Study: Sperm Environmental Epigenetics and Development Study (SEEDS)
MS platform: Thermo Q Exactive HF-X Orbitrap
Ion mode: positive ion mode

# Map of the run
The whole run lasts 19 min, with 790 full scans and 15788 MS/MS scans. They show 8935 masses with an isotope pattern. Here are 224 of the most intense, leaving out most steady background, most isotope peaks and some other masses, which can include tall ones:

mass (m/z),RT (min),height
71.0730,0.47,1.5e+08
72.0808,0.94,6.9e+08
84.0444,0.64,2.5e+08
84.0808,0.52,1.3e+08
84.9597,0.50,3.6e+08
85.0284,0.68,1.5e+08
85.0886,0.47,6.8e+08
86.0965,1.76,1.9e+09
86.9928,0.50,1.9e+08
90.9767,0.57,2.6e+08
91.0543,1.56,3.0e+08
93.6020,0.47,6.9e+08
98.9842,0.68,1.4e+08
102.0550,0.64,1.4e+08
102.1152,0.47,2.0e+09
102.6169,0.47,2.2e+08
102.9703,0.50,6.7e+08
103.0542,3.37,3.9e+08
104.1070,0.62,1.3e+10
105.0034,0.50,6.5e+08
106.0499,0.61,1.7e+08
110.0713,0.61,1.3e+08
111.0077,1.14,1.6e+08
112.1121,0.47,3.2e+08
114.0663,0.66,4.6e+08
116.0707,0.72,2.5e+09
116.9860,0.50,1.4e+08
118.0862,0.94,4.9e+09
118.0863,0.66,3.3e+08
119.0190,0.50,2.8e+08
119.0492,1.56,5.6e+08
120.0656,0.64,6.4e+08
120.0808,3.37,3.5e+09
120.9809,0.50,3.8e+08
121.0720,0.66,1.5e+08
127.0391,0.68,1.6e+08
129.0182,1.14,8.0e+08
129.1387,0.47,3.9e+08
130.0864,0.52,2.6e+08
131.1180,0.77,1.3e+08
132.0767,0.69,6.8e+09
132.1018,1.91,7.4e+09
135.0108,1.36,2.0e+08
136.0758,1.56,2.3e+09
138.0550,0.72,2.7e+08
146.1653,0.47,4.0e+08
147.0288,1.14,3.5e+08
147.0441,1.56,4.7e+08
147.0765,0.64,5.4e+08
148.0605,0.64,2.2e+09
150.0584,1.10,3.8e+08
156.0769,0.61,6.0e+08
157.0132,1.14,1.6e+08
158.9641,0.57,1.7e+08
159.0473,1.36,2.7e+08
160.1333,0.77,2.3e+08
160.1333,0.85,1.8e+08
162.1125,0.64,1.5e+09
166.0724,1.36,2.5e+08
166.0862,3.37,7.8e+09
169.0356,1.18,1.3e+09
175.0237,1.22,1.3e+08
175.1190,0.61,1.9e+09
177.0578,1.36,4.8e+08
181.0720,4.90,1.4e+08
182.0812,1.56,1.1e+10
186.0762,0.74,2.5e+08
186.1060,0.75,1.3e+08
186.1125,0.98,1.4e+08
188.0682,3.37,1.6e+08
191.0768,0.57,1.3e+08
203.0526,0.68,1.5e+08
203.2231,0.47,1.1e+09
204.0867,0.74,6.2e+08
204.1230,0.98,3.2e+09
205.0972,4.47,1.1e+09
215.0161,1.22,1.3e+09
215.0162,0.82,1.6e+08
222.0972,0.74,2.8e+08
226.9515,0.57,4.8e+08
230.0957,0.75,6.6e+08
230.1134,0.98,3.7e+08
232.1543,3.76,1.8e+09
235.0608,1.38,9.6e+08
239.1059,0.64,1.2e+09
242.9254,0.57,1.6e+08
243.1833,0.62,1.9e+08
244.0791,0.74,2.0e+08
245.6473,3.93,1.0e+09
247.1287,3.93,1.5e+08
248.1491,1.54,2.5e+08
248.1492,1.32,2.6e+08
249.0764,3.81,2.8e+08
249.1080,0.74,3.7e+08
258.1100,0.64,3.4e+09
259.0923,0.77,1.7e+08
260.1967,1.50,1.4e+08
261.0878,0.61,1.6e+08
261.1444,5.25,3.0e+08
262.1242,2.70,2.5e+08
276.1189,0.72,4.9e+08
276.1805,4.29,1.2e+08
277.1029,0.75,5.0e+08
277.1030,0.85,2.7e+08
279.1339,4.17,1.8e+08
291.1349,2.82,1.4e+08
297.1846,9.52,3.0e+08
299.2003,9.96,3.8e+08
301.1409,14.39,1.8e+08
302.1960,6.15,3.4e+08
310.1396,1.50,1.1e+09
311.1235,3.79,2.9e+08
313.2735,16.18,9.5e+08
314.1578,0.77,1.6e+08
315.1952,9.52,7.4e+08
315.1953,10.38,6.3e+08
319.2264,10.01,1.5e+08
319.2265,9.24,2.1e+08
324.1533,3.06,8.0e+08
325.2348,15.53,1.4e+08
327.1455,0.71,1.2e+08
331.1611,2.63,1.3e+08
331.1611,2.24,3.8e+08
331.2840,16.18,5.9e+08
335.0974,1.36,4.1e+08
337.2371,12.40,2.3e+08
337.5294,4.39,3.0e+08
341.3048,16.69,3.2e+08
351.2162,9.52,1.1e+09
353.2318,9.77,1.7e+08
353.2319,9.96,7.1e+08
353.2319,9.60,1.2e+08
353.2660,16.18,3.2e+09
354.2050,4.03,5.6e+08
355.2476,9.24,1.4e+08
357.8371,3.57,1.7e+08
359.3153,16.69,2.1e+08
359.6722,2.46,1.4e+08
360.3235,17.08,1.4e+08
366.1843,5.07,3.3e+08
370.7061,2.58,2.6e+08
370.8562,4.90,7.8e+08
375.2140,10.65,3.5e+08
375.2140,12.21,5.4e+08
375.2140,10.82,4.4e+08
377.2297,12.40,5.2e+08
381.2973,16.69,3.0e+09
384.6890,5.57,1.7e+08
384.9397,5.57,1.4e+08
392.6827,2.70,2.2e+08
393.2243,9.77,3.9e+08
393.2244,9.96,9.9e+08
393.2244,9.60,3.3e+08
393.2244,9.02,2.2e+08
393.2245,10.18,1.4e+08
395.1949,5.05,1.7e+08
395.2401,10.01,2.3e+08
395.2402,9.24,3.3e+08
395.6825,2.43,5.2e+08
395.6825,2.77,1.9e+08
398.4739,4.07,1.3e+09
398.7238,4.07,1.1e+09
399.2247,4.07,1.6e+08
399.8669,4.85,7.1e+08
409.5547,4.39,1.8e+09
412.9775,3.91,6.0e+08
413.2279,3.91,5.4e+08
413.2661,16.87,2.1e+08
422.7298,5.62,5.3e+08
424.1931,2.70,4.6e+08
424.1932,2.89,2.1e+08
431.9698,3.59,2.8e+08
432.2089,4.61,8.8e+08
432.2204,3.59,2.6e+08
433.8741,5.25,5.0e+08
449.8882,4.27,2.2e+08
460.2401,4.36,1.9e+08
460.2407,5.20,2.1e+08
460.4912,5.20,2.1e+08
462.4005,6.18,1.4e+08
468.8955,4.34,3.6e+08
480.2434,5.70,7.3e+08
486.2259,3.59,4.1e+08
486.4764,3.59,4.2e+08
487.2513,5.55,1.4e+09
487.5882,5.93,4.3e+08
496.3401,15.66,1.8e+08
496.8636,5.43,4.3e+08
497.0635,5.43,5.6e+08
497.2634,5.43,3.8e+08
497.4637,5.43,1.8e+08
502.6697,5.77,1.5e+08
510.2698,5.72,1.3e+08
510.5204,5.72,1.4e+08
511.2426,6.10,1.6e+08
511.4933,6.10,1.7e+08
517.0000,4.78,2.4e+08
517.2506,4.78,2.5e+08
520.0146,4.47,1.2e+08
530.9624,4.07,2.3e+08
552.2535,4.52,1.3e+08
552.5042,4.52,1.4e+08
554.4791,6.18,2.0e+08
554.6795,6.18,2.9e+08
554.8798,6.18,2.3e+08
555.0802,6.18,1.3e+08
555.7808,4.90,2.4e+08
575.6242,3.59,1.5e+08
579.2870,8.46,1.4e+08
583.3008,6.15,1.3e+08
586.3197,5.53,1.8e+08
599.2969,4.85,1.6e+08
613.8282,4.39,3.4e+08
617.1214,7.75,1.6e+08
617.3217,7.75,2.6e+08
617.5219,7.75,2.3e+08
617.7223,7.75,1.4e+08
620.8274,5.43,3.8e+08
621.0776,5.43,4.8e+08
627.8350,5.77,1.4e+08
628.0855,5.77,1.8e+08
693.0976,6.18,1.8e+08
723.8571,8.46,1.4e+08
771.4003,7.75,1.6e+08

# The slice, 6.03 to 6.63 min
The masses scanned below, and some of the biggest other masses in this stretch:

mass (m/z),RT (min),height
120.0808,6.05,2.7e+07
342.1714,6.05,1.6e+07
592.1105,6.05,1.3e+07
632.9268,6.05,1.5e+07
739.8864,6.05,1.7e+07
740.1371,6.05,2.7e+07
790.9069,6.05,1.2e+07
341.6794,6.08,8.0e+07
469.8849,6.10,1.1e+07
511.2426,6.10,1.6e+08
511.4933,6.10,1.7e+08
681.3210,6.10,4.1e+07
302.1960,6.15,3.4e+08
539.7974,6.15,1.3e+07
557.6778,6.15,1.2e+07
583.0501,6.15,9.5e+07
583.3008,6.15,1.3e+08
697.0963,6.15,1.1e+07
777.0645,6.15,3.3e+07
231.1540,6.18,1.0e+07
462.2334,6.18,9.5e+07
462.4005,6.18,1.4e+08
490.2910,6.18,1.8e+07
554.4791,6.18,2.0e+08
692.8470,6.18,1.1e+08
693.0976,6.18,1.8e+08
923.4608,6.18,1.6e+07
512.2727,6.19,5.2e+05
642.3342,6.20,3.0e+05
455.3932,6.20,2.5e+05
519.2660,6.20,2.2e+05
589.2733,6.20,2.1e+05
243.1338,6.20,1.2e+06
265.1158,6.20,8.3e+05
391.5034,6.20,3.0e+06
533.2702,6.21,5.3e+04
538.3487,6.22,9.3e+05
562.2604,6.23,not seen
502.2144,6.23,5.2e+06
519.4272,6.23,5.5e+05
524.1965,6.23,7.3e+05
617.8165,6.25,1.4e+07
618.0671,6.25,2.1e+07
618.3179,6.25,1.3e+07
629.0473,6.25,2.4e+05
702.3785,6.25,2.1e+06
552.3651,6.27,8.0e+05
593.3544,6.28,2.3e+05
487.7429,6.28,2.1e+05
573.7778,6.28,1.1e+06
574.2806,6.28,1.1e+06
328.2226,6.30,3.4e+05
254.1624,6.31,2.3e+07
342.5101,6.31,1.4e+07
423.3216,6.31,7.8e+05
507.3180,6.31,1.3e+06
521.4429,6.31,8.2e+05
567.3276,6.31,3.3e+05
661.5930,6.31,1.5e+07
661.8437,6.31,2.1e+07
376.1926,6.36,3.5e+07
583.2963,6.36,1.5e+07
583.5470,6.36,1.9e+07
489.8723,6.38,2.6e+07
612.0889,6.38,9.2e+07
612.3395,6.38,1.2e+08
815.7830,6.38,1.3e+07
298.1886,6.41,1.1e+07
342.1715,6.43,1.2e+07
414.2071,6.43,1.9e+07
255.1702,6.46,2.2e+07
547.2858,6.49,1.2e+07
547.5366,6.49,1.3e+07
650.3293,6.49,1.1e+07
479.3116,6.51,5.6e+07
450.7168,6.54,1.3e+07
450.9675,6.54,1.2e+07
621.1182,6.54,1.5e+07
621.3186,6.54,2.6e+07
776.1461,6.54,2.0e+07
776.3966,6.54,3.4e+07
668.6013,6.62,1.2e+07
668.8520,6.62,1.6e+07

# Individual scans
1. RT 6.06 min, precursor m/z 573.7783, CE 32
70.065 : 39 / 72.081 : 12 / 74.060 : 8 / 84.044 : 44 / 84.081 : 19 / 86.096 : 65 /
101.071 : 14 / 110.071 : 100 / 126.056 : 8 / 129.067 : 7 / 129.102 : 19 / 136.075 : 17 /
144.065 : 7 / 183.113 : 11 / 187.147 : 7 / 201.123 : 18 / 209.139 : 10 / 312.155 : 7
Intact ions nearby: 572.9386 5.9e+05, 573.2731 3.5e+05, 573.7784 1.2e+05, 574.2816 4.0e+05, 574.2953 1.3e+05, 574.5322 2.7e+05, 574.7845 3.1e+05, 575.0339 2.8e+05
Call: By mass alone: 144.065 C6H10NO3+, 129.102 C6H13N2O+, 126.056 C6H8NO2+, 110.071 C5H8N3+, 101.071 C4H9N2O+, 86.096 C5H12N+, 84.081 C5H10N+, 84.044 C4H6NO+, 74.060 C3H8NO+, 72.081 C4H10N+, 70.065 C4H8N+. Commonly read as 110.071 (histidine immonium), 86.096 (leucine or isoleucine immonium), 84.081 (lysine or pipecolate immonium), though other structures fit. The spectrum may be mixed.

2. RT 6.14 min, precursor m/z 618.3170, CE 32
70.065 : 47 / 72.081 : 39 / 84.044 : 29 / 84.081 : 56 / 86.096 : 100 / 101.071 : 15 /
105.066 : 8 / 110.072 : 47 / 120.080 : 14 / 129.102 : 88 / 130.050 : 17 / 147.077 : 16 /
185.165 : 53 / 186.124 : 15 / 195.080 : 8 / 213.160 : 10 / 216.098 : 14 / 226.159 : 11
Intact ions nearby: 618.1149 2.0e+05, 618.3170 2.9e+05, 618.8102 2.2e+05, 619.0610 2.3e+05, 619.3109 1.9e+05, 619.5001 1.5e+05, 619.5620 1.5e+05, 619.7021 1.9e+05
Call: By mass alone: 147.077 C5H11N2O3+, 130.050 C5H8NO3+, 129.102 C6H13N2O+, 120.080 C8H10N+, 110.072 C5H8N3+, 105.066 C3H9N2O2+, 101.071 C4H9N2O+, 86.096 C5H12N+, 84.081 C5H10N+, 84.044 C4H6NO+, 72.081 C4H10N+, 70.065 C4H8N+. Commonly read as 110.072 (histidine immonium), 86.096 (leucine or isoleucine immonium), 84.081 (lysine or pipecolate immonium), though other structures fit. Tentative formulas, best first: C35H44N3O7+ 0.20. The spectrum may be mixed.

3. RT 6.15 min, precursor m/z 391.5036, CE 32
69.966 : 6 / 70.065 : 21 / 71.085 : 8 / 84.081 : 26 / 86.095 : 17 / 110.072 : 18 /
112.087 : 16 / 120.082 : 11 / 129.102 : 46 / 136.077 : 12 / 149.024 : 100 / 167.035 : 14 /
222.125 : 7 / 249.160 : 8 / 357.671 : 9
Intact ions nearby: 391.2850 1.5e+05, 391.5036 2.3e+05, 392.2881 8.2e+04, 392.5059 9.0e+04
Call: By mass alone: 112.087 C5H10N3+, 84.081 C5H10N+, 71.085 C5H11+, 70.065 C4H8N+. Commonly read as 84.081 (lysine or pipecolate immonium), 70.065 (proline immonium), though other structures fit.

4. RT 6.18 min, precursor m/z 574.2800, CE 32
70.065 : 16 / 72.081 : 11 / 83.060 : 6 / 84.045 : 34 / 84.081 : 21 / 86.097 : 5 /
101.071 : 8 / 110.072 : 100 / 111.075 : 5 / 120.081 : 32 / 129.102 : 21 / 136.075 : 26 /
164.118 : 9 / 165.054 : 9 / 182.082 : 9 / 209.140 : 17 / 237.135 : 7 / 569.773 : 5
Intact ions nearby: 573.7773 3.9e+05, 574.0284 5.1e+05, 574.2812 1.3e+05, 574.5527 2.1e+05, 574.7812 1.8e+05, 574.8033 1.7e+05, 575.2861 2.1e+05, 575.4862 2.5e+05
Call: By mass alone: 164.118 C9H14N3+, 136.075 C8H10NO+, 129.102 C6H13N2O+, 120.081 C8H10N+, 110.072 C5H8N3+, 101.071 C4H9N2O+, 84.081 C5H10N+, 84.045 C4H6NO+, 83.060 C4H7N2+, 72.081 C4H10N+, 70.065 C4H8N+. Commonly read as 136.075 (tyrosine immonium), 120.081 (phenylalanine immonium), 110.072 (histidine immonium), though other structures fit. The spectrum may be mixed.

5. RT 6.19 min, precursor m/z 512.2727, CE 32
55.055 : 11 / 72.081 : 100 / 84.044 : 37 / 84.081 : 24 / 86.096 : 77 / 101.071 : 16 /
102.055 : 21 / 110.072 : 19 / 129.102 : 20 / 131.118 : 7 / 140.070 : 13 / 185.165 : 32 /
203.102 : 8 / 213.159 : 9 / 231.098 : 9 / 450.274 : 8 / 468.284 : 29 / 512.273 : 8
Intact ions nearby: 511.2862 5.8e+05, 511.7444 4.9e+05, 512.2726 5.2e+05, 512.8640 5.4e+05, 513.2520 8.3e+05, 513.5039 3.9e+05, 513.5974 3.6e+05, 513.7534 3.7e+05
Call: Best ion formula, uncertain: C23H38N5O8+. Another ion of the same compound would help confirm this. Confidence 0.77. The spectrum may be mixed.
Peak assignments: 55.055 C4H7+ | 72.081 C4H10N+ | 84.044 C4H6NO+ | 84.081 C5H10N+ | 86.096 C5H12N+ | 101.071 C4H9N2O+ | 102.055 C4H8NO2+ | 110.072 C5H8N3+ | 129.102 C6H13N2O+ | 131.118 C6H15N2O+ | 140.070 C7H10NO2+ | 185.165 C10H21N2O+ | 231.098 C9H15N2O5+ | 512.273 C23H38N5O8+ (precursor)

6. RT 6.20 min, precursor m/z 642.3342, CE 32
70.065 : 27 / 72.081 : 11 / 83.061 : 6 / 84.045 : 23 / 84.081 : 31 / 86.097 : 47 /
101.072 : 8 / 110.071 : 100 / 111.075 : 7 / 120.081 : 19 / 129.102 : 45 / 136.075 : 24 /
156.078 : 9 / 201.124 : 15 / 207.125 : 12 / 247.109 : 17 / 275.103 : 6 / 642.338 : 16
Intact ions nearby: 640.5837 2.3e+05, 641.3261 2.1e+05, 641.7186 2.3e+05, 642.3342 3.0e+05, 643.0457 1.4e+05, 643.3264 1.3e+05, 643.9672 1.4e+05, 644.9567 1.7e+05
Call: By mass alone: 129.102 C6H13N2O+, 120.081 C8H10N+, 110.071 C5H8N3+, 86.097 C5H12N+, 84.081 C5H10N+, 84.045 C4H6NO+, 83.061 C4H7N2+, 72.081 C4H10N+, 70.065 C4H8N+. Commonly read as 120.081 (phenylalanine immonium), 110.071 (histidine immonium), 86.097 (leucine or isoleucine immonium), though other structures fit. Tentative formulas, best first: C29H48N5O11+ 0.16. The spectrum may be mixed.

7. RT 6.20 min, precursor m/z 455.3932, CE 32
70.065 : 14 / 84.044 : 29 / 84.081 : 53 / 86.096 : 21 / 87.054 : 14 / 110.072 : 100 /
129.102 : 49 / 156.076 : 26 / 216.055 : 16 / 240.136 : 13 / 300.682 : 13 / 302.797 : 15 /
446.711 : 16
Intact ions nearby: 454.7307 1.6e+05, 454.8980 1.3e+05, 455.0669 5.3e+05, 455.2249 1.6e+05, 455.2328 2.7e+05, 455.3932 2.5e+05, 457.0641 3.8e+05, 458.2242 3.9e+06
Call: By mass alone: 156.076 C6H10N3O2+, 129.102 C6H13N2O+, 110.072 C5H8N3+, 86.096 C5H12N+, 84.081 C5H10N+, 84.044 C4H6NO+, 70.065 C4H8N+. Commonly read as 110.072 (histidine immonium), 86.096 (leucine or isoleucine immonium), 84.081 (lysine or pipecolate immonium), though other structures fit. The spectrum may be mixed.

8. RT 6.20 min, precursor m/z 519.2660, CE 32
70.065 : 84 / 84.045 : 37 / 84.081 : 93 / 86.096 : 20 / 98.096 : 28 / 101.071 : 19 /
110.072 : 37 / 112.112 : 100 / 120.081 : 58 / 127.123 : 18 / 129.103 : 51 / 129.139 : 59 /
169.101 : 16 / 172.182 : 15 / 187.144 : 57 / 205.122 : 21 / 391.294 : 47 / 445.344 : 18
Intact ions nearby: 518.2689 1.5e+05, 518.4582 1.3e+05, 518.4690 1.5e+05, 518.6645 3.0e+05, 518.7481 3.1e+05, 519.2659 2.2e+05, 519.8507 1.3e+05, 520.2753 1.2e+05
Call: By mass alone: 172.182 C9H22N3+, 169.101 C13H13+, 129.139 C7H17N2+, 129.103 C6H13N2O+, 127.123 C7H15N2+, 120.081 C8H10N+, 112.112 C7H14N+, 101.071 C4H9N2O+, 98.096 C6H12N+, 86.096 C5H12N+, 84.081 C5H10N+, 84.045 C4H6NO+, 70.065 C4H8N+. Commonly read as 120.081 (phenylalanine immonium), 86.096 (leucine or isoleucine immonium), 84.081 (lysine or pipecolate immonium), though other structures fit. Tentative formulas, best first: C22H39N4O10+ 0.17. The spectrum may be mixed.

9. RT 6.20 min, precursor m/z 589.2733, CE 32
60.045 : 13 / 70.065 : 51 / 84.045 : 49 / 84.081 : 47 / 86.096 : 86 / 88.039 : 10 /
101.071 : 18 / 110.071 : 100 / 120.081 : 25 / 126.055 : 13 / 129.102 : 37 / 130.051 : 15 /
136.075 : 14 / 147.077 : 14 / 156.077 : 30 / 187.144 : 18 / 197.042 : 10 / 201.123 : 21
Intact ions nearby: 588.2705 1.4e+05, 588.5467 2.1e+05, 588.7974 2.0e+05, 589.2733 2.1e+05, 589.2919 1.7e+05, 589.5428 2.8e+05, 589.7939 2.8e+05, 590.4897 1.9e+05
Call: By mass alone: 156.077 C6H10N3O2+, 147.077 C5H11N2O3+, 130.051 C5H8NO3+, 129.102 C6H13N2O+, 126.055 C6H8NO2+, 120.081 C8H10N+, 110.071 C5H8N3+, 101.071 C4H9N2O+, 86.096 C5H12N+, 84.081 C5H10N+, 84.045 C4H6NO+, 70.065 C4H8N+, 60.045 C2H6NO+. Commonly read as 120.081 (phenylalanine immonium), 110.071 (histidine immonium), 86.096 (leucine or isoleucine immonium), though other structures fit. The spectrum may be mixed.

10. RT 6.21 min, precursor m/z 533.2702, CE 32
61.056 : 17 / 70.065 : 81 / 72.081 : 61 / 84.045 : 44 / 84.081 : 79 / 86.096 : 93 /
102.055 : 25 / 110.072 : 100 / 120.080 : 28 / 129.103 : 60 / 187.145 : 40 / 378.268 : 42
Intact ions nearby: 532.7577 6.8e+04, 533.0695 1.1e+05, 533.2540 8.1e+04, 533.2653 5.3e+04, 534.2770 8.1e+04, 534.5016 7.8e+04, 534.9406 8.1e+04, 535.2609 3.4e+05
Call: By mass alone: 129.103 C6H13N2O+, 120.080 C8H10N+, 102.055 C4H8NO2+, 86.096 C5H12N+, 84.081 C5H10N+, 84.045 C4H6NO+, 72.081 C4H10N+, 70.065 C4H8N+. Commonly read as 120.080 (phenylalanine immonium), 86.096 (leucine or isoleucine immonium), 84.081 (lysine or pipecolate immonium), though other structures fit. The spectrum may be mixed.

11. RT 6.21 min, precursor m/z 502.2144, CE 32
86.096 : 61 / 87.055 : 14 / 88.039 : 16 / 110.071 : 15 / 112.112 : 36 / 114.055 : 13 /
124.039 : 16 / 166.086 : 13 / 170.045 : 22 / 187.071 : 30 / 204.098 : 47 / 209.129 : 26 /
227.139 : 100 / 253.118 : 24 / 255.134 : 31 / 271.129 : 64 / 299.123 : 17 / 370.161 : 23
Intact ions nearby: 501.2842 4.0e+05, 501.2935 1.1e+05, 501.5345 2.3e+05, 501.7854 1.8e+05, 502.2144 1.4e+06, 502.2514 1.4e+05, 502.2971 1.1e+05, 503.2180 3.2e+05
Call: Ion C20H32N5O10+, likely [M+H]+ of C20H31N5O10; structure open. Confidence 0.81.
Peak assignments: 86.096 C5H12N+ | 87.055 C3H7N2O+ | 88.039 C3H6NO2+ | 110.071 C5H8N3+ | 112.112 C7H14N+ | 114.055 C5H8NO2+ | 124.039 C6H6NO2+ | 166.086 C9H12NO2+ | 170.045 C7H8NO4+ | 187.071 C7H11N2O4+ | 204.098 C7H14N3O4+ | 209.129 C11H17N2O2+ | 227.139 C11H19N2O3+ | 253.118 C12H17N2O4+ | 255.134 C12H19N2O4+ | 271.129 C12H19N2O5+ | 299.123 C11H17N5O5+• | 370.161 C16H24N3O7+

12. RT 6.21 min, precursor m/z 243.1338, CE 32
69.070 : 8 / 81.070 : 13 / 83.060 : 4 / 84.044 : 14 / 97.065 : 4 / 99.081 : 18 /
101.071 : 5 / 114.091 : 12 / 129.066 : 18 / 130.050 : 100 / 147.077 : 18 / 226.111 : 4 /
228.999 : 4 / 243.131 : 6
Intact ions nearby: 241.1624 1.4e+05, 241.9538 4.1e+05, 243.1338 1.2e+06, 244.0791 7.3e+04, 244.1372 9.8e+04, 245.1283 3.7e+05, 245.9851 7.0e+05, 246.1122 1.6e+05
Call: Composition C11H19N2O4+; not identified further. Confidence 1.00. Class: Carboxylic acids and derivatives.
Peak assignments: 69.070 C5H9+ | 81.070 C6H9+ | 83.060 C4H7N2+ | 84.044 C4H6NO+ | 97.065 C6H9O+ | 99.081 C6H11O+ | 101.071 C4H9N2O+ | 114.091 C6H12NO+ | 129.066 C5H9N2O2+ | 130.050 C5H8NO3+ | 147.077 C5H11N2O3+ (C6H8O lost)

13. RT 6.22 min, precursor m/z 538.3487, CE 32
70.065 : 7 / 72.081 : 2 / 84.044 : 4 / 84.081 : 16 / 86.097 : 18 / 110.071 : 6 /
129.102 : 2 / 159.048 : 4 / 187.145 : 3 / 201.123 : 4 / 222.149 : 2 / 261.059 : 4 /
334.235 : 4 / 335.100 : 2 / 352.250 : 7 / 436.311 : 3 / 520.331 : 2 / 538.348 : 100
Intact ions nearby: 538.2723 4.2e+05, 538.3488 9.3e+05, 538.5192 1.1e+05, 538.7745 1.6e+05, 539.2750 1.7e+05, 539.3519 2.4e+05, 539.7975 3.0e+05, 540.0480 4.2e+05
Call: By mass alone: 110.071 C5H8N3+, 86.097 C5H12N+, 84.081 C5H10N+, 84.044 C4H6NO+, 72.081 C4H10N+, 70.065 C4H8N+. Commonly read as 110.071 (histidine immonium), 86.097 (leucine or isoleucine immonium), 84.081 (lysine or pipecolate immonium), though other structures fit.

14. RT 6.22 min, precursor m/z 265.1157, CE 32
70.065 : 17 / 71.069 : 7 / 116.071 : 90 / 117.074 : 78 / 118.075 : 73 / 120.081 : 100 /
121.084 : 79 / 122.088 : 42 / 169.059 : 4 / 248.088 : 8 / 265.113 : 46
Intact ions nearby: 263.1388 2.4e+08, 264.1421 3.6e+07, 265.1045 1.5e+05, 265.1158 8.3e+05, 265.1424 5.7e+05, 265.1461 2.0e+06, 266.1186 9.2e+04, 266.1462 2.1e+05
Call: Best ion formula, uncertain: C11H18N2NaO4+. Confidence 0.57. The spectrum may be mixed.
Peak assignments: 70.065 C4H8N+ | 116.071 C5H10NO2+ | 120.081 C8H10N+ | 169.059 C5H10N2NaO3+ (C6H8O lost)

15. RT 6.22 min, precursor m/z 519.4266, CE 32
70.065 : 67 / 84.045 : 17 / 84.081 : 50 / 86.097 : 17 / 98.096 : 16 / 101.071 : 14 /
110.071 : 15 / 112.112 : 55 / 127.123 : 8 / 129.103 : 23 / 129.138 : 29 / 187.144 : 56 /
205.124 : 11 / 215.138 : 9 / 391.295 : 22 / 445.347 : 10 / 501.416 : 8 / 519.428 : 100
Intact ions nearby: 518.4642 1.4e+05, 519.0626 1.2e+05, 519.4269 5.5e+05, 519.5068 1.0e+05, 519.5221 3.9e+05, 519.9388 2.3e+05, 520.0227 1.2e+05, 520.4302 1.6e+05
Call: Tentative formulas, best first: C30H55N4O3+ 0.91. If right, neutral C30H54N4O3, [M+H]+. Assuming C30H55N4O3+: assigned product ions: 501.416 C30H53N4O2+, 391.295 C23H39N2O3+, 187.144 C9H19N2O2+, 129.138 C7H17N2+, 129.103 C6H13N2O+, 127.123 C7H15N2+, 112.112 C7H14N+, 110.071 C5H8N3+, 101.071 C4H9N2O+, 98.096 C6H12N+, 86.097 C5H12N+, 84.081 C5H10N+, 84.045 C4H6NO+, 70.065 C4H8N+. The spectrum may be mixed.

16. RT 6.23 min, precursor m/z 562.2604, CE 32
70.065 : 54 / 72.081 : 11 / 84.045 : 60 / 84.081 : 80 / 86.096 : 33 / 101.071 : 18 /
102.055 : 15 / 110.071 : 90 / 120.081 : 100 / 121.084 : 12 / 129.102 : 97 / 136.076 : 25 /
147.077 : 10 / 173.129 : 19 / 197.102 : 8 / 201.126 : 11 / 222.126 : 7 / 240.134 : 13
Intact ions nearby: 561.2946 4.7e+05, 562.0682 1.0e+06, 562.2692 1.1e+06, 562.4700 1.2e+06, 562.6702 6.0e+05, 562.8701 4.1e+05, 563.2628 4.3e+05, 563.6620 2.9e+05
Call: Tentative formulas, best first: C24H40N3O12+ 0.76. If right, neutral C24H39N3O12, [M+H]+. Assuming C24H40N3O12+: fragment formulas: 240.134 C11H18N3O3+, 197.102 C7H17O6+, 173.129 C8H17N2O2+, 147.077 C5H11N2O3+, 136.076 C8H10NO+, 129.102 C6H13N2O+, 120.081 C8H10N+, 110.071 C5H8N3+, 102.055 C4H8NO2+, 101.071 C4H9N2O+, 86.096 C5H12N+, 84.081 C5H10N+, 84.045 C4H6NO+, 72.081 C4H10N+, 70.065 C4H8N+.

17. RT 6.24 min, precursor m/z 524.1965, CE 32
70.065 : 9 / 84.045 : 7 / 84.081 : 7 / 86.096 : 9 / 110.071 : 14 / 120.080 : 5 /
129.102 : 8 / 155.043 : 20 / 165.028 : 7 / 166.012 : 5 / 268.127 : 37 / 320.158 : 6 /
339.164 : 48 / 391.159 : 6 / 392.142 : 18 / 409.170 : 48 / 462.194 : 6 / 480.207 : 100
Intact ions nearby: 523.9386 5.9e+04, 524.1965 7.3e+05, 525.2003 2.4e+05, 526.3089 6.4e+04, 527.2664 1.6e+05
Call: Elutes with scan 11, and the two masses fit one molecule, C20H31N5O10, as [M+H]+ there and [M+Na]+ here. That would make the ion C20H31N5NaO10+.
Peak assignments: 70.065 C4H8N+ | 84.045 C4H6NO+ | 84.081 C5H10N+ | 86.096 C5H12N+ | 110.071 C5H8N3+ | 120.080 C8H10N+ | 129.102 C6H13N2O+ | 155.043 C4H8N2NaO3+ | 165.028 C5H6N2NaO3+ | 268.127 C10H19N3NaO4+ | 320.158 C14H23N3NaO4+ | 409.170 C16H26N4NaO7+ | 480.207 C19H31N5NaO8+ (CO2 lost)

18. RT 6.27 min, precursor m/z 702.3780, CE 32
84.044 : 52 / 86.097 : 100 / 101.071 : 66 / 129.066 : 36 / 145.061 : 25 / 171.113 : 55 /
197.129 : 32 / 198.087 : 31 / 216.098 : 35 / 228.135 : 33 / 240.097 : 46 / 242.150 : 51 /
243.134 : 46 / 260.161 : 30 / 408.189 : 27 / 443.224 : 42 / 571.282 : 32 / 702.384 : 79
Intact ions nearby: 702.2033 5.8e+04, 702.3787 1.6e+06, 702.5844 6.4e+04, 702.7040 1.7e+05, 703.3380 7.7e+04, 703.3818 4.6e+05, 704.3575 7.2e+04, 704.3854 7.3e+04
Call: By mass alone: 171.113 C8H15N2O2+, 145.061 C5H9N2O3+, 129.066 C5H9N2O2+, 101.071 C4H9N2O+, 86.097 C5H12N+, 84.044 C4H6NO+. Commonly read as 84.044 (glutamate or glutamine fragment), though other structures fit. Tentative formulas, best first: C38H49FN7O5+ 0.50; C35H50F2N7O6+ 0.50.

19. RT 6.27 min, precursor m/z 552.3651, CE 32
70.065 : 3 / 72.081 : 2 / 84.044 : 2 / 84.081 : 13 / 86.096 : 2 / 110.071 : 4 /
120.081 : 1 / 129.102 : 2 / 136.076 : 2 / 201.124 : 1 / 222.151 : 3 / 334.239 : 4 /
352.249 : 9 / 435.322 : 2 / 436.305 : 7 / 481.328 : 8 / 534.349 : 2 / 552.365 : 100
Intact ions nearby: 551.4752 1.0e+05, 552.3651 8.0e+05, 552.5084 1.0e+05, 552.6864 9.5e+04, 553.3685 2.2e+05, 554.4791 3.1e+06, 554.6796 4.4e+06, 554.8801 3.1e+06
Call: By mass alone: 136.076 C8H10NO+, 129.102 C6H13N2O+, 120.081 C8H10N+, 110.071 C5H8N3+, 86.096 C5H12N+, 84.081 C5H10N+, 84.044 C4H6NO+, 72.081 C4H10N+, 70.065 C4H8N+. Commonly read as 136.076 (tyrosine immonium), 110.071 (histidine immonium), 86.096 (leucine or isoleucine immonium), though other structures fit. Tentative formulas, best first: C29H50N3O7+ 0.18.

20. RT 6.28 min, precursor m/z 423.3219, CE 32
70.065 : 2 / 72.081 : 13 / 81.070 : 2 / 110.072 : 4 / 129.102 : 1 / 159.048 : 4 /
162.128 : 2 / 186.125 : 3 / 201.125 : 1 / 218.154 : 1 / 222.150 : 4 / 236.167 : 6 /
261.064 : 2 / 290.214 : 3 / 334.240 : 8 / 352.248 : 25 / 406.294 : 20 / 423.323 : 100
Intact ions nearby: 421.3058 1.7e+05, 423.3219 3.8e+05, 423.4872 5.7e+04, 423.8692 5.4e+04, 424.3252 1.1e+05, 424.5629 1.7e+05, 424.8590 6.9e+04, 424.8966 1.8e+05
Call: Composition C24H43N2O4+; not identified further. Confidence 0.98.
Peak assignments: 70.065 C4H8N+ | 72.081 C4H10N+ | 81.070 C6H9+ | 129.102 C6H13N2O+ | 162.128 C11H16N+ | 218.154 C14H20NO+ | 222.150 C13H20NO2+ | 352.248 C20H34NO4+ (C4H9N lost) | 406.294 C24H40NO4+ (NH3 lost) | 423.323 C24H43N2O4+ (precursor)

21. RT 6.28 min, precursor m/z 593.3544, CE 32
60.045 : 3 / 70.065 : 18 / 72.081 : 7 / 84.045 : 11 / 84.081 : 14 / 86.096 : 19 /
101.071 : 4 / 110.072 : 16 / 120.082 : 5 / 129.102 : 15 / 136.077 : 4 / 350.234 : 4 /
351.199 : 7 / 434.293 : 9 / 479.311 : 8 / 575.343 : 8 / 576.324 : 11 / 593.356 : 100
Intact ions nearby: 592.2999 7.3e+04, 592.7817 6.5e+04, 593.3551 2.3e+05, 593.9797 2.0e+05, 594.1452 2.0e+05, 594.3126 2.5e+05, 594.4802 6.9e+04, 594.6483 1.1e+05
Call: Neutral losses: H2O to 575.343. By mass alone: 129.102 C6H13N2O+, 110.072 C5H8N3+, 101.071 C4H9N2O+, 86.096 C5H12N+, 84.081 C5H10N+, 84.045 C4H6NO+, 72.081 C4H10N+, 70.065 C4H8N+, 60.045 C2H6NO+. Commonly read as 110.072 (histidine immonium), 86.096 (leucine or isoleucine immonium), 84.081 (lysine or pipecolate immonium), though other structures fit. The spectrum may be mixed.

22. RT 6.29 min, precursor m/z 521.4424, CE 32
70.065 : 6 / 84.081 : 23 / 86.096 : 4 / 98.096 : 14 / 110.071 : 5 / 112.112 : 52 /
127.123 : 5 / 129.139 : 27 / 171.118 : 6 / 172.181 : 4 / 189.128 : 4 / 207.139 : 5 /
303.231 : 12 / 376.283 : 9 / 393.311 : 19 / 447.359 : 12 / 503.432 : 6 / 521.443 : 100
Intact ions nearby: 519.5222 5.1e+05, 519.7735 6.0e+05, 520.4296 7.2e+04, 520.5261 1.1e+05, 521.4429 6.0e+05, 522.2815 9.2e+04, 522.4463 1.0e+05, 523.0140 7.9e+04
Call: Neutral losses: H2O to 503.432. Tentative formulas, best first: C30H57N4O3+ 0.89. If right, neutral C30H56N4O3, [M+H]+. Assuming C30H57N4O3+: fragments: 503.432 C30H55N4O2+, 447.359 C27H47N2O3+, 393.311 C23H41N2O3+, 303.231 C20H31O2+, 189.128 C13H17O+, 172.181 C9H22N3+, 171.118 C13H15+, 129.139 C7H17N2+, 127.123 C7H15N2+, 112.112 C7H14N+, 110.071 C5H8N3+, 98.096 C6H12N+, 86.096 C5H12N+, 84.081 C5H10N+, 70.065 C4H8N+. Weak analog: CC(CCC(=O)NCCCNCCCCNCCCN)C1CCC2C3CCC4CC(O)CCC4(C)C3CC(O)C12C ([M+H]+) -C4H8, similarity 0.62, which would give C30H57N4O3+.

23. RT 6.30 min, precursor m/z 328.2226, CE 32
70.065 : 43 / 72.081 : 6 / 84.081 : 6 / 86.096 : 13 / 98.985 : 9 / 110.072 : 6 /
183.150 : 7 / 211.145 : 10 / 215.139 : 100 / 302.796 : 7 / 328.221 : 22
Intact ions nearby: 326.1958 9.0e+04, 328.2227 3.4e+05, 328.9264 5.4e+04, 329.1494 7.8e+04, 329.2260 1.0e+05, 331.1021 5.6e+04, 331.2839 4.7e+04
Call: Ion C16H30N3O4+, likely [M+H]+ of C16H29N3O4; structure open. Confidence 0.96.
Structure candidates for C16H29N3O4 [M+H]+, most likely first: 0.28 Ile-Pro-Val, CCC(C)C(N)C(=O)N1CCCC1C(=O)NC(C(=O)O)C(C)C | 0.10 Leu-Pro-Val, CC(C)CC(N)C(=O)N1CCCC1C(=O)NC(C(=O)O)C(C)C | 0.03 CCC(C)C(NC(=O)C1CCCN1C(=O)C(N)C(C)C)C(=O)O | 0.59 something else
Peak assignments: 70.065 C4H8N+ | 72.081 C4H10N+ | 84.081 C5H10N+ | 86.096 C5H12N+ | 110.072 C5H8N3+ | 183.150 C10H19N2O+ | 211.145 C11H19N2O2+ | 215.139 C10H19N2O3+ | 328.221 C16H30N3O4+ (precursor)

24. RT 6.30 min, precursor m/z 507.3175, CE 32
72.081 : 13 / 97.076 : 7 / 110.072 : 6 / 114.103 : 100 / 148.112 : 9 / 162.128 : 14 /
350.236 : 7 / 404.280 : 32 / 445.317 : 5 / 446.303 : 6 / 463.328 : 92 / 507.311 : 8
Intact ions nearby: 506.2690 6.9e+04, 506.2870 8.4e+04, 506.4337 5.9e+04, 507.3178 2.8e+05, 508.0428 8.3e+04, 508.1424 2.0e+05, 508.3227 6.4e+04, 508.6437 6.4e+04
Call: Best ion formula, uncertain: C26H43N4O6+. Another ion of the same compound would help confirm this. Confidence 0.81.
Peak assignments: 72.081 C4H10N+ | 97.076 C5H9N2+ | 110.072 C5H8N3+ | 114.103 C5H12N3+ | 148.112 C10H14N+ | 162.128 C11H16N+ | 404.280 C24H38NO4+ | 445.317 C25H41N4O3+ (CH2O3 lost) | 446.303 C25H40N3O4+ (CH3NO2 lost) | 463.328 C25H43N4O4+ (CO2 lost)

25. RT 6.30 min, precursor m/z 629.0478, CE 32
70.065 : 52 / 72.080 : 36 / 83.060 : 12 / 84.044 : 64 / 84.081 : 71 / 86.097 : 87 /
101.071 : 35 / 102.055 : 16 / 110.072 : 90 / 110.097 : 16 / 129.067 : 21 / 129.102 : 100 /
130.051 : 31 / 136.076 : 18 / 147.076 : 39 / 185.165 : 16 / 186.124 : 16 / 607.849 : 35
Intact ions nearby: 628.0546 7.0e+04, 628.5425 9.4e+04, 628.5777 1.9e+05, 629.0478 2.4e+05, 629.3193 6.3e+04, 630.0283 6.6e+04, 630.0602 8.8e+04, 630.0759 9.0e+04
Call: By mass alone: 147.076 C5H11N2O3+, 136.076 C8H10NO+, 129.102 C6H13N2O+, 110.097 C7H12N+, 110.072 C5H8N3+, 102.055 C4H8NO2+, 101.071 C4H9N2O+, 86.097 C5H12N+, 84.081 C5H10N+, 84.044 C4H6NO+, 83.060 C4H7N2+, 72.080 C4H10N+, 70.065 C4H8N+. Commonly read as 136.076 (tyrosine immonium), 110.072 (histidine immonium), 86.097 (leucine or isoleucine immonium), though other structures fit. The spectrum may be mixed.

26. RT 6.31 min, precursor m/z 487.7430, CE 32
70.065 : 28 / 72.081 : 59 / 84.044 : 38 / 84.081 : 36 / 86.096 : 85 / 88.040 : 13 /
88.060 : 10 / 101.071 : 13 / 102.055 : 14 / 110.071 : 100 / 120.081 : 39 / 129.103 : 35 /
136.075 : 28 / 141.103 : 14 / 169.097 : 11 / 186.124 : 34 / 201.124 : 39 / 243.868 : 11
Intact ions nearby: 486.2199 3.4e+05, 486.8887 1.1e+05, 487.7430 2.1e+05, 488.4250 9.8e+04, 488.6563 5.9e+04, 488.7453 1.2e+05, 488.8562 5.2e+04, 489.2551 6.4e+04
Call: By mass alone: 141.103 C7H13N2O+, 136.075 C8H10NO+, 129.103 C6H13N2O+, 120.081 C8H10N+, 110.071 C5H8N3+, 102.055 C4H8NO2+, 101.071 C4H9N2O+, 88.040 C3H6NO2+, 86.096 C5H12N+, 84.081 C5H10N+, 84.044 C4H6NO+, 72.081 C4H10N+, 70.065 C4H8N+. Commonly read as 136.075 (tyrosine immonium), 120.081 (phenylalanine immonium), 110.071 (histidine immonium), though other structures fit.

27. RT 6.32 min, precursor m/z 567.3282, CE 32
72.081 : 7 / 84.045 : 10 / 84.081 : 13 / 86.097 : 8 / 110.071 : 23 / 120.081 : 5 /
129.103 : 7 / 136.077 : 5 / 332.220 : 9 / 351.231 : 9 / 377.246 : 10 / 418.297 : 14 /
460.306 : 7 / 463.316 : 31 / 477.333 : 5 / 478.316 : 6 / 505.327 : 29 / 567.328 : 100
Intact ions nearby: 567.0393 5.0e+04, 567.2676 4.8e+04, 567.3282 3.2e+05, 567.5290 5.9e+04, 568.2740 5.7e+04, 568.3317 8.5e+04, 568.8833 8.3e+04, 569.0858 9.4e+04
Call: By mass alone: 129.103 C6H13N2O+, 120.081 C8H10N+, 110.071 C5H8N3+, 86.097 C5H12N+, 84.081 C5H10N+, 72.081 C4H10N+. Commonly read as 110.071 (histidine immonium), 86.097 (leucine or isoleucine immonium), 84.081 (lysine or pipecolate immonium), though other structures fit.

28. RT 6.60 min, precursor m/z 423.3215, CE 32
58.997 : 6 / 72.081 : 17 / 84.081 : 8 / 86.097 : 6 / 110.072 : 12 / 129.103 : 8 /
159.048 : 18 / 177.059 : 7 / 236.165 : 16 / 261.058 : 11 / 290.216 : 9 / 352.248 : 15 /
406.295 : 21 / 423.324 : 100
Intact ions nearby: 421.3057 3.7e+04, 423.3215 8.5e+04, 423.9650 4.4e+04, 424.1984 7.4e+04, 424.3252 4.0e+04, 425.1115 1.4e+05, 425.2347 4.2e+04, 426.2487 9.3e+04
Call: Best ion formula, uncertain: C24H43N2O4+. Confidence 0.79.
Structure candidates, most likely first: 0.35 Cassaine, CC1C(=CC(=O)OCCN(C)C)CCC2C1C(=O)CC1C(C)(C)C(O)CCC21C as [M+NH4]+ | 0.03 COC1C(CC(=O)NCCN2CCCC2)CCC2(CO2)C1C1(C)OC1CCC(C)C as [M+H]+ | 0.62 something else
Peak assignments: 72.081 C4H10N+ | 84.081 C5H10N+ | 86.097 C5H12N+ | 129.103 C6H13N2O+ | 236.165 C14H22NO2+ | 352.248 C20H34NO4+ (C4H9N lost) | 406.295 C24H40NO4+ (NH3 lost) | 423.324 C24H43N2O4+ (precursor)

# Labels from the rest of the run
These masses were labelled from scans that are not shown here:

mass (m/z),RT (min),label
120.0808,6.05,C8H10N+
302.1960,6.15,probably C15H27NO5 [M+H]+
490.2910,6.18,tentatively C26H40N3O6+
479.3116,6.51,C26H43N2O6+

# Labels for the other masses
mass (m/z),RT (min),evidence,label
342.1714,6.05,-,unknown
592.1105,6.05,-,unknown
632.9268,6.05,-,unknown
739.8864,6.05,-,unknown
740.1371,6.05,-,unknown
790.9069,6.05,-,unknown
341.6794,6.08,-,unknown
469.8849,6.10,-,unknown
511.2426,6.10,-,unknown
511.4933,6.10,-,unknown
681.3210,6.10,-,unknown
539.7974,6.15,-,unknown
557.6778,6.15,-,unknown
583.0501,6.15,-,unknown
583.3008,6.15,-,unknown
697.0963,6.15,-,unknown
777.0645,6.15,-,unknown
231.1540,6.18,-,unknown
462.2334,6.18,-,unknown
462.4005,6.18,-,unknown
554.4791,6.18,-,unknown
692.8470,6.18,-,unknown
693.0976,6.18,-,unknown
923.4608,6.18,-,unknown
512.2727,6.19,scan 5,tentatively C23H38N5O8+ (the spectrum may be mixed)
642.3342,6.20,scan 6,unknown
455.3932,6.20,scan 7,unknown
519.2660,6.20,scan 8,unknown
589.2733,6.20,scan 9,unknown
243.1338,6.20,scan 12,C11H19N2O4+
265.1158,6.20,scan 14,tentatively C11H18N2NaO4+ (the spectrum may be mixed)
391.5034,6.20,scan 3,unknown
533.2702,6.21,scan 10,unknown
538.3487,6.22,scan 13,unknown
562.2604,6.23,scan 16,unknown
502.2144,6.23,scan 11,probably C20H31N5O10 [M+H]+
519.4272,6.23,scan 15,unknown
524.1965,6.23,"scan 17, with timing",probably [M+Na]+ of the molecule that gives 502.2144 (C20H31N5O10)
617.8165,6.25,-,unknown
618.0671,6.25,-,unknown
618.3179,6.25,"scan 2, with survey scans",probably an isotope peak of 617.8165
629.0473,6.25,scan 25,unknown
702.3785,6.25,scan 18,unknown
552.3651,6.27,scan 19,unknown
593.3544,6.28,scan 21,unknown
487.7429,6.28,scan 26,unknown
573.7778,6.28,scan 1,unknown
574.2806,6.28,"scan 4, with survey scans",probably an isotope peak of 573.7778
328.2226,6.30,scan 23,probably C16H29N3O4 [M+H]+
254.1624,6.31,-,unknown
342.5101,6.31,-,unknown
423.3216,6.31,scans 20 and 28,C24H43N2O4+
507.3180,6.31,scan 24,tentatively C26H43N4O6+
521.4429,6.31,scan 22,unknown
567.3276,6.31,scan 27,unknown
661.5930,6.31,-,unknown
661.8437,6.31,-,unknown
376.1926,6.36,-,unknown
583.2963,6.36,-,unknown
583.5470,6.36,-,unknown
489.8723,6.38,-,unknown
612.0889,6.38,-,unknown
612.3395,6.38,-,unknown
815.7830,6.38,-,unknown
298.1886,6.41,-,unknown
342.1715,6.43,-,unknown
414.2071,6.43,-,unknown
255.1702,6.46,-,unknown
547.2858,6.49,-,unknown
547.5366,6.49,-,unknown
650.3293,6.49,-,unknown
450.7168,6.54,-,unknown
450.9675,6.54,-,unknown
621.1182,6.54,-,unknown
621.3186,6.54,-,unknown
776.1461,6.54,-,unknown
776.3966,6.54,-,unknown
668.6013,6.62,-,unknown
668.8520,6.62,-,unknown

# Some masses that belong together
- At 6.23 min, 2 masses probably come from one molecule, C20H31N5O10: 502.2144 [M+H]+ and 524.1965 [M+Na]+.